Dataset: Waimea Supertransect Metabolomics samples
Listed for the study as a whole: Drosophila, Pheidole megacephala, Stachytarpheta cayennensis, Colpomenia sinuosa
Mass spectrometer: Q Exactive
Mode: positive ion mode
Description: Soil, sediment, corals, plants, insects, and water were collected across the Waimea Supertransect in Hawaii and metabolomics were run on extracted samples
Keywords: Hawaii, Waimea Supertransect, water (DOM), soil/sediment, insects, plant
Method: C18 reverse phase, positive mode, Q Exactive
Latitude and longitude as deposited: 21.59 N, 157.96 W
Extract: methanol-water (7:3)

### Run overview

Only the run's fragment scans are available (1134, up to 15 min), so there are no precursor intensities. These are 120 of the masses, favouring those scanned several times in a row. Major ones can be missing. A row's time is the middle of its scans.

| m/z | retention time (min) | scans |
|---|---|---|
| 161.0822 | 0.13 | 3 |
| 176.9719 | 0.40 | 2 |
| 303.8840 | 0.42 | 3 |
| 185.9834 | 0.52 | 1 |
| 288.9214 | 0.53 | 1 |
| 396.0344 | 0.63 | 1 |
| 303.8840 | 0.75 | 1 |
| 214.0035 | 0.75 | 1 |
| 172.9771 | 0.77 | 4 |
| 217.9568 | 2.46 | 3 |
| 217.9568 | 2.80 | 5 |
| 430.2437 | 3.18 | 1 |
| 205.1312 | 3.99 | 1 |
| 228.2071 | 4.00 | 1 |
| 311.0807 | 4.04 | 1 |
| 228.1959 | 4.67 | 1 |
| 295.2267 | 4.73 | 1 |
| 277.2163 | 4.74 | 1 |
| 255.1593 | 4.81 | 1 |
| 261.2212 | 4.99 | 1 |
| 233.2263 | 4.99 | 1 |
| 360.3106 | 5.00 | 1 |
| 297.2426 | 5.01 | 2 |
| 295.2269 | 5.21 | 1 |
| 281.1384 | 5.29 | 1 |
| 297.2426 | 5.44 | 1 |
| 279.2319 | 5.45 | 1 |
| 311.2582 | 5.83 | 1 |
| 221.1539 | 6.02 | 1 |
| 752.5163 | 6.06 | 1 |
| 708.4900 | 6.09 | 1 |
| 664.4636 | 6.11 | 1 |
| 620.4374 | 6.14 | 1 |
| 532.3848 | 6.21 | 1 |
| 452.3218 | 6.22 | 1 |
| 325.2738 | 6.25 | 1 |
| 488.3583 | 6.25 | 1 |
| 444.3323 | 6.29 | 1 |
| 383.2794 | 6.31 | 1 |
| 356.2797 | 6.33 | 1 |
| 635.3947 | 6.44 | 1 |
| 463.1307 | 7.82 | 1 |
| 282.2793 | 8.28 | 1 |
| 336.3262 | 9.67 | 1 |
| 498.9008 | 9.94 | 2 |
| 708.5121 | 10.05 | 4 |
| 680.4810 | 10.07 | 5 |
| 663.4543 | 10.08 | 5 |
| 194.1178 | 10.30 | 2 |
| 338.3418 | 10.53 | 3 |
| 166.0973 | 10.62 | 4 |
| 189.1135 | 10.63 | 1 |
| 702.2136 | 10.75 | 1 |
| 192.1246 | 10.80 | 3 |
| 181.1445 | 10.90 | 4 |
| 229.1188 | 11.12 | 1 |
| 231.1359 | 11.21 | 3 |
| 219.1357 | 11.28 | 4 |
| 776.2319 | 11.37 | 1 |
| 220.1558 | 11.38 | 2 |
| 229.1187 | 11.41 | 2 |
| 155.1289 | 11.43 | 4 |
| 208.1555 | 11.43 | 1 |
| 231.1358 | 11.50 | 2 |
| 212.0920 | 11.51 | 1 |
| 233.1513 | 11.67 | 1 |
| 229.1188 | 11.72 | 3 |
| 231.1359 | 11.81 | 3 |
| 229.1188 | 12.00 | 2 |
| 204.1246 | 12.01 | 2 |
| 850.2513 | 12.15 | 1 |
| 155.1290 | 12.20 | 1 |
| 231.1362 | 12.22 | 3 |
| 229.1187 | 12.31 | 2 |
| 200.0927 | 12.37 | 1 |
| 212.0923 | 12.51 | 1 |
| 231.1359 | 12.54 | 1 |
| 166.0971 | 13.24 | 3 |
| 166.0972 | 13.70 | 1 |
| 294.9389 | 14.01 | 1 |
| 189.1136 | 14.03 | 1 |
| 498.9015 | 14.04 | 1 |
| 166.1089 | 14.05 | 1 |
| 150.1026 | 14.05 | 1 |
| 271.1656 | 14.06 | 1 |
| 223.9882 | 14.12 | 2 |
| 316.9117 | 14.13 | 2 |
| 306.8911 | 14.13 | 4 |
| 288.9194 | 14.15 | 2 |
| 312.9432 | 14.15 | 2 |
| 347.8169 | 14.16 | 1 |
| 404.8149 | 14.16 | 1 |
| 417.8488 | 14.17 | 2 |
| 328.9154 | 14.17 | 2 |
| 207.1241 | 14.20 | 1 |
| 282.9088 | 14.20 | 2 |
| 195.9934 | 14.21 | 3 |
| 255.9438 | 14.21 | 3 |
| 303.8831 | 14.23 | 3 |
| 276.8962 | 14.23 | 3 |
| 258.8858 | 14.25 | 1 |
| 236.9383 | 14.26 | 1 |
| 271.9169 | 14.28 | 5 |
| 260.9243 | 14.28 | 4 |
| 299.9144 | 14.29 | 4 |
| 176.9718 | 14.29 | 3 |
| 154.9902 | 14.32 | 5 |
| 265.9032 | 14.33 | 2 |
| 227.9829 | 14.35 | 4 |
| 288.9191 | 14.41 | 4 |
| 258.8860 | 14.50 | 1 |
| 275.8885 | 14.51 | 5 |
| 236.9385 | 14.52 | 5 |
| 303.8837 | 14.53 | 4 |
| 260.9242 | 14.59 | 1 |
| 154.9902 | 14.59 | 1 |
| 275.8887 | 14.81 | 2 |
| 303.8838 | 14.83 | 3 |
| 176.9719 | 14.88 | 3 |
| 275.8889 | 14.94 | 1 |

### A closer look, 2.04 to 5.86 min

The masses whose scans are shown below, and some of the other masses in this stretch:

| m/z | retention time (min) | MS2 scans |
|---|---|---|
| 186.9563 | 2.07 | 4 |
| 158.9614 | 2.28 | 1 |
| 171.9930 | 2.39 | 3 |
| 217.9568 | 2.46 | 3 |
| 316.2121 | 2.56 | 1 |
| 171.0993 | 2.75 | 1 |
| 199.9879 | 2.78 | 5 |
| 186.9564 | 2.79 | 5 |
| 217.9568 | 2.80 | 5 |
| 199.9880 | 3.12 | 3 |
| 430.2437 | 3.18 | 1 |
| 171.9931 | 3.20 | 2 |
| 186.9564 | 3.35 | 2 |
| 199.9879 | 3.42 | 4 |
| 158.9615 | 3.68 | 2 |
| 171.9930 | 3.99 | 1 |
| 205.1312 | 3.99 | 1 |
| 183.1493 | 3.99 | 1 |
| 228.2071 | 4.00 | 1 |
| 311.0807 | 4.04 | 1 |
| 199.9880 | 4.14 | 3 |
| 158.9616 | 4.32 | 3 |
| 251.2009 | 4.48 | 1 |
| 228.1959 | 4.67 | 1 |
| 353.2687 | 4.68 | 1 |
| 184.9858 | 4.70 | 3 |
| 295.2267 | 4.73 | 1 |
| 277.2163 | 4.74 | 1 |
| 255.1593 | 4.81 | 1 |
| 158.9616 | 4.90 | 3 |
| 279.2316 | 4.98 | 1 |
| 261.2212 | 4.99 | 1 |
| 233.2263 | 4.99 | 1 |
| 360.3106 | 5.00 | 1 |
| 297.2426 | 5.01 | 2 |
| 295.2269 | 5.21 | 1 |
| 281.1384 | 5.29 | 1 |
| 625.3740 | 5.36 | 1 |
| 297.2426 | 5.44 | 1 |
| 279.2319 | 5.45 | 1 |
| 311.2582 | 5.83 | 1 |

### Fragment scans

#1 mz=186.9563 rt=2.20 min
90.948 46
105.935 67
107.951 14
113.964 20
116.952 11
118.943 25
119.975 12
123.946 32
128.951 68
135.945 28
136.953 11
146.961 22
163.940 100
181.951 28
Likely inorganic or metal-containing ion. Estimated probability 0.80.

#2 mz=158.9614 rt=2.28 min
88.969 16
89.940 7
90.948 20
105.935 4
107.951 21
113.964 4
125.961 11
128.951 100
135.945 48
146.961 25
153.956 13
Likely salt cluster ion. Estimated probability 0.80.

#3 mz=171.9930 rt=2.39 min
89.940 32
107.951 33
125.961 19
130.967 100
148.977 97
Likely inorganic or metal-containing ion. Estimated probability 0.80.

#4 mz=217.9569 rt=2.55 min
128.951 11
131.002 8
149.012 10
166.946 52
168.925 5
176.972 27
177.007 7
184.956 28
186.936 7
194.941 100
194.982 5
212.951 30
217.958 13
Likely inorganic or metal-containing ion. Estimated probability 0.80.

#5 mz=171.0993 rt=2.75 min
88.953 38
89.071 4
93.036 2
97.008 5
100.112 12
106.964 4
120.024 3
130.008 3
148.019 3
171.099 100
No formula scored well. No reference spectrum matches.

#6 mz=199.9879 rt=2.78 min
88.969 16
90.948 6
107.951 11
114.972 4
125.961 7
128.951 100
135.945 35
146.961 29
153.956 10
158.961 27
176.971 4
Likely inorganic or metal-containing ion. Estimated probability 0.80.

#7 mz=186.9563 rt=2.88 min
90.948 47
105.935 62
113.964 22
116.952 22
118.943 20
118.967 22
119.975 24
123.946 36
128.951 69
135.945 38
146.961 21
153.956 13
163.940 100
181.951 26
Likely inorganic or metal-containing ion. Estimated probability 0.80.

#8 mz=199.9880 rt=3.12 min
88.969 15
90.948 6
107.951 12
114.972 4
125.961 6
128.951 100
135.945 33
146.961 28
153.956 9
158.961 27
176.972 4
Likely inorganic or metal-containing ion. Estimated probability 0.80.

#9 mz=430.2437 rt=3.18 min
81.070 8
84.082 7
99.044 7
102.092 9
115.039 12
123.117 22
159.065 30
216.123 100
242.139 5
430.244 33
[M+H]+ of C21H35NO8, probably COC(=O)CCC(=O)OCCN1C(C)(C)CC(OC(=O)CCC(=O)OC)CC1(C)C. Estimated probability 0.78.
Peaks:
  430.244 = precursor
  242.139 = C12H20NO4+
  216.123 = C10H18NO4+
  159.065 = C7H11O4+ (piece *CCOC(=O)CCC(=O)OC)
  123.117 = C9H15+
  115.039 = C5H7O3+ (piece *C(=O)CCC(=O)OC)
  102.092 = C5H12NO+
  99.044 = C5H7O2+
  84.082 = C5H10N+ tetrahydropyridinium (piperidine type)
  81.070 = C6H9+
Structure candidates for C21H35NO8 [M+H]+, most likely first:
  78% COC(=O)CCC(=O)OCCN1C(C)(C)CC(OC(=O)CCC(=O)OC)CC1(C)C
  22% not listed

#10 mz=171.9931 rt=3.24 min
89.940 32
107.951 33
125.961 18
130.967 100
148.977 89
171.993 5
Likely inorganic or metal-containing ion. Estimated probability 0.80.

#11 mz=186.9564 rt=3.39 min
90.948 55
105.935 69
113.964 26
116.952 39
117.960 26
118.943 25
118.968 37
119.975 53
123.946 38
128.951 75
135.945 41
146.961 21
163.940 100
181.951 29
Likely inorganic or metal-containing ion. Estimated probability 0.80.

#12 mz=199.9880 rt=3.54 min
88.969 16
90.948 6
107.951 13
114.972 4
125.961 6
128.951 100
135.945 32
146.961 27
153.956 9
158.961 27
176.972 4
Likely inorganic or metal-containing ion. Estimated probability 0.80.

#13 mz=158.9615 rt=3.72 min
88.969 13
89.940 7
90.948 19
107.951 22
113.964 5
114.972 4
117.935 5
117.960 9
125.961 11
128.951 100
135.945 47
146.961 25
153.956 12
Likely salt cluster ion. Estimated probability 0.80.

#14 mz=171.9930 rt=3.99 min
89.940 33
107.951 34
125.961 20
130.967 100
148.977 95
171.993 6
Likely inorganic or metal-containing ion. Estimated probability 0.80.

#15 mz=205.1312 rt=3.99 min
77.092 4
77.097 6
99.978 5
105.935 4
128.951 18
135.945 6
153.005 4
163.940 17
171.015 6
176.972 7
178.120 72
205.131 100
Best ion formula, uncertain: C10H18N2NaO+. Estimated probability 0.53.
Peaks:
  205.131 = precursor
  178.120 = C9H17NNaO+

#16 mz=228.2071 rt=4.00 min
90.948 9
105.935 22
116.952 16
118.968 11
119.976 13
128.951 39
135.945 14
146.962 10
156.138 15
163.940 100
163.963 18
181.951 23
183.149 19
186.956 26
Likely inorganic or metal-containing ion. Estimated probability 0.80.

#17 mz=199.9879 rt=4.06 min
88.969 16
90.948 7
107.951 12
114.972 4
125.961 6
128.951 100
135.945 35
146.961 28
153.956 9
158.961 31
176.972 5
Likely inorganic or metal-containing ion. Estimated probability 0.80.

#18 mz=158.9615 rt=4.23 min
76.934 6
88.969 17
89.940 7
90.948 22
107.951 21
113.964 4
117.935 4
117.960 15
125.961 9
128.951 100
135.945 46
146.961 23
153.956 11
Likely salt cluster ion. Estimated probability 0.80.

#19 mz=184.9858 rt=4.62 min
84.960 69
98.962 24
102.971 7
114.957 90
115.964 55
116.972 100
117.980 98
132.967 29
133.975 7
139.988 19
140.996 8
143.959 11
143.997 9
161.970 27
Likely inorganic or metal-containing ion. Estimated probability 0.80.

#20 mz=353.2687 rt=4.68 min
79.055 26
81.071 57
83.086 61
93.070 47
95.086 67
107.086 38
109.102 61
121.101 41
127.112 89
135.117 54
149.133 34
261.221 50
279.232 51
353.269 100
A weak lead: MG 18:2;O, C21H38O5, [M+H-H2O]+. Estimated probability 0.52.
Peaks:
  353.269 = precursor
  279.232 = C18H31O2+
  261.221 = C18H29O+
  149.133 = C11H17+
  135.117 = C10H15+
  127.112 = C8H15O+
  121.101 = C9H13+
  109.102 = C8H13+
  107.086 = C8H11+
  95.086 = C7H11+
  93.070 = C7H9+
  83.086 = C6H11+
  81.071 = C6H9+
  79.055 = C6H7+

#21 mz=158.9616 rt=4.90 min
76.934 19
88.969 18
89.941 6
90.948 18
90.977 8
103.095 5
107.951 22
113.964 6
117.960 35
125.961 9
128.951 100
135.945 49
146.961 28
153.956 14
Likely salt cluster ion. Estimated probability 0.80.

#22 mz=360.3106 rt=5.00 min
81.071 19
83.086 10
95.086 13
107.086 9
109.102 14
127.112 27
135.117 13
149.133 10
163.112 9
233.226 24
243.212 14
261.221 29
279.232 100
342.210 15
Best ion formula, uncertain: C20H42NO4+. Estimated probability 0.72.
Peaks:
  279.232 = C18H31O2+
  261.221 = C18H29O+
  243.212 = C18H27+
  233.226 = C17H29+
  163.112 = C11H15O+
  149.133 = C11H17+
  135.117 = C10H15+
  127.112 = C8H15O+
  109.102 = C8H13+
  107.086 = C8H11+
  95.086 = C7H11+
  83.086 = C6H11+
  81.071 = C6H9+

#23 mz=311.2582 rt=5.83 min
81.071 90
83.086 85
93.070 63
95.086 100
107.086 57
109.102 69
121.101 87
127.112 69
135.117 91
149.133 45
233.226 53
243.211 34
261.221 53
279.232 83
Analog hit: FA 16:1 methyl ester | [M+H]+ | delta +42.0106 | +C2H2O. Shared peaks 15, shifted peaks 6. Ion C19H35O3+, neutral C19H34O3. The formula is firmer than the structure.
Peaks:
  279.232 = C18H31O2+
  261.221 = C18H29O+
  149.133 = C11H17+
  135.117 = C10H15+
  127.112 = C8H15O+
  121.101 = C9H13+
  109.102 = C8H13+
  107.086 = C8H11+
  95.086 = C7H11+
  93.070 = C7H9+
  83.086 = C6H11+
  81.071 = C6H9+

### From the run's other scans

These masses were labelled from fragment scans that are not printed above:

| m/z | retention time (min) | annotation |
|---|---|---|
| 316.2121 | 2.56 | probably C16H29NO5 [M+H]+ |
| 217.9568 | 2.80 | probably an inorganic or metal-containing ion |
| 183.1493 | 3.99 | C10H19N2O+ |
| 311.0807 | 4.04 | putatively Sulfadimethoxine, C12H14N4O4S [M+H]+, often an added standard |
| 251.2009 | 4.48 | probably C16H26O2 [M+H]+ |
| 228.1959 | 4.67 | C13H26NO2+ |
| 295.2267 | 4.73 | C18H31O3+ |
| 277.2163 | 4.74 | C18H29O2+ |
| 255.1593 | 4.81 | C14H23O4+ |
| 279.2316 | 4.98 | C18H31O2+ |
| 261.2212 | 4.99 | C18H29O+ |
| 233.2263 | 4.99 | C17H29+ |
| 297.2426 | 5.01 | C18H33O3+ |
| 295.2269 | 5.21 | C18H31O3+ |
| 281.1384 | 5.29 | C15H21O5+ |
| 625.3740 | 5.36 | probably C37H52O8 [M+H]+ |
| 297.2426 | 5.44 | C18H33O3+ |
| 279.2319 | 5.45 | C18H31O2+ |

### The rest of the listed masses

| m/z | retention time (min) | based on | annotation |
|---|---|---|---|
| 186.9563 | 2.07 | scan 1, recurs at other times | probably an inorganic or metal-containing ion (perhaps background, or a peak's tail) |
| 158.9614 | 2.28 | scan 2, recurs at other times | probably a salt cluster ion (perhaps background, or a peak's tail) |
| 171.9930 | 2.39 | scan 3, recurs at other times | probably an inorganic or metal-containing ion (perhaps background, or a peak's tail) |
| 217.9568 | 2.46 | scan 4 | probably an inorganic or metal-containing ion |
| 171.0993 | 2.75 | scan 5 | not assigned |
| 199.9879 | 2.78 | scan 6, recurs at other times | probably an inorganic or metal-containing ion (perhaps background, or a peak's tail) |
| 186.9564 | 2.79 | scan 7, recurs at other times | probably an inorganic or metal-containing ion (perhaps background, or a peak's tail) |
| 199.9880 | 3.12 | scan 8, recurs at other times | probably an inorganic or metal-containing ion (perhaps background, or a peak's tail) |
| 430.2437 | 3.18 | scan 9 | likely COC(=O)CCC(=O)OCCN1C(C)(C)CC(OC(=O)CCC(=O)OC)CC1(C)C, C21H35NO8 [M+H]+, usually a lab contaminant |
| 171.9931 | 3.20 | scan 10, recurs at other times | probably an inorganic or metal-containing ion (perhaps background, or a peak's tail) |
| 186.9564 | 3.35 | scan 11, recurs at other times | probably an inorganic or metal-containing ion (perhaps background, or a peak's tail) |
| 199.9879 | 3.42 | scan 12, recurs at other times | probably an inorganic or metal-containing ion (perhaps background, or a peak's tail) |
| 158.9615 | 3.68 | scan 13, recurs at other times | probably a salt cluster ion (perhaps background, or a peak's tail) |
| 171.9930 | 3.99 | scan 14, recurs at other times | probably an inorganic or metal-containing ion (perhaps background, or a peak's tail) |
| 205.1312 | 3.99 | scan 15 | tentatively C10H18N2NaO+ |
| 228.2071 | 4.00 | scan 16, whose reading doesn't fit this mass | not assigned |
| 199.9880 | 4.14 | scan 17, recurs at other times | probably an inorganic or metal-containing ion (perhaps background, or a peak's tail) |
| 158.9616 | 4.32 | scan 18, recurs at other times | probably a salt cluster ion (perhaps background, or a peak's tail) |
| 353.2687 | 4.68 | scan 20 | tentatively MG 18:2;O, C21H38O5 [M+H-H2O]+ |
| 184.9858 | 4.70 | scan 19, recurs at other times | probably an inorganic or metal-containing ion (perhaps background, or a peak's tail) |
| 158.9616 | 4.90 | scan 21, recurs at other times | probably a salt cluster ion (perhaps background, or a peak's tail) |
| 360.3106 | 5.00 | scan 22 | tentatively C20H42NO4+ |
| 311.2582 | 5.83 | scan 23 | probably C19H34O3 [M+H]+ |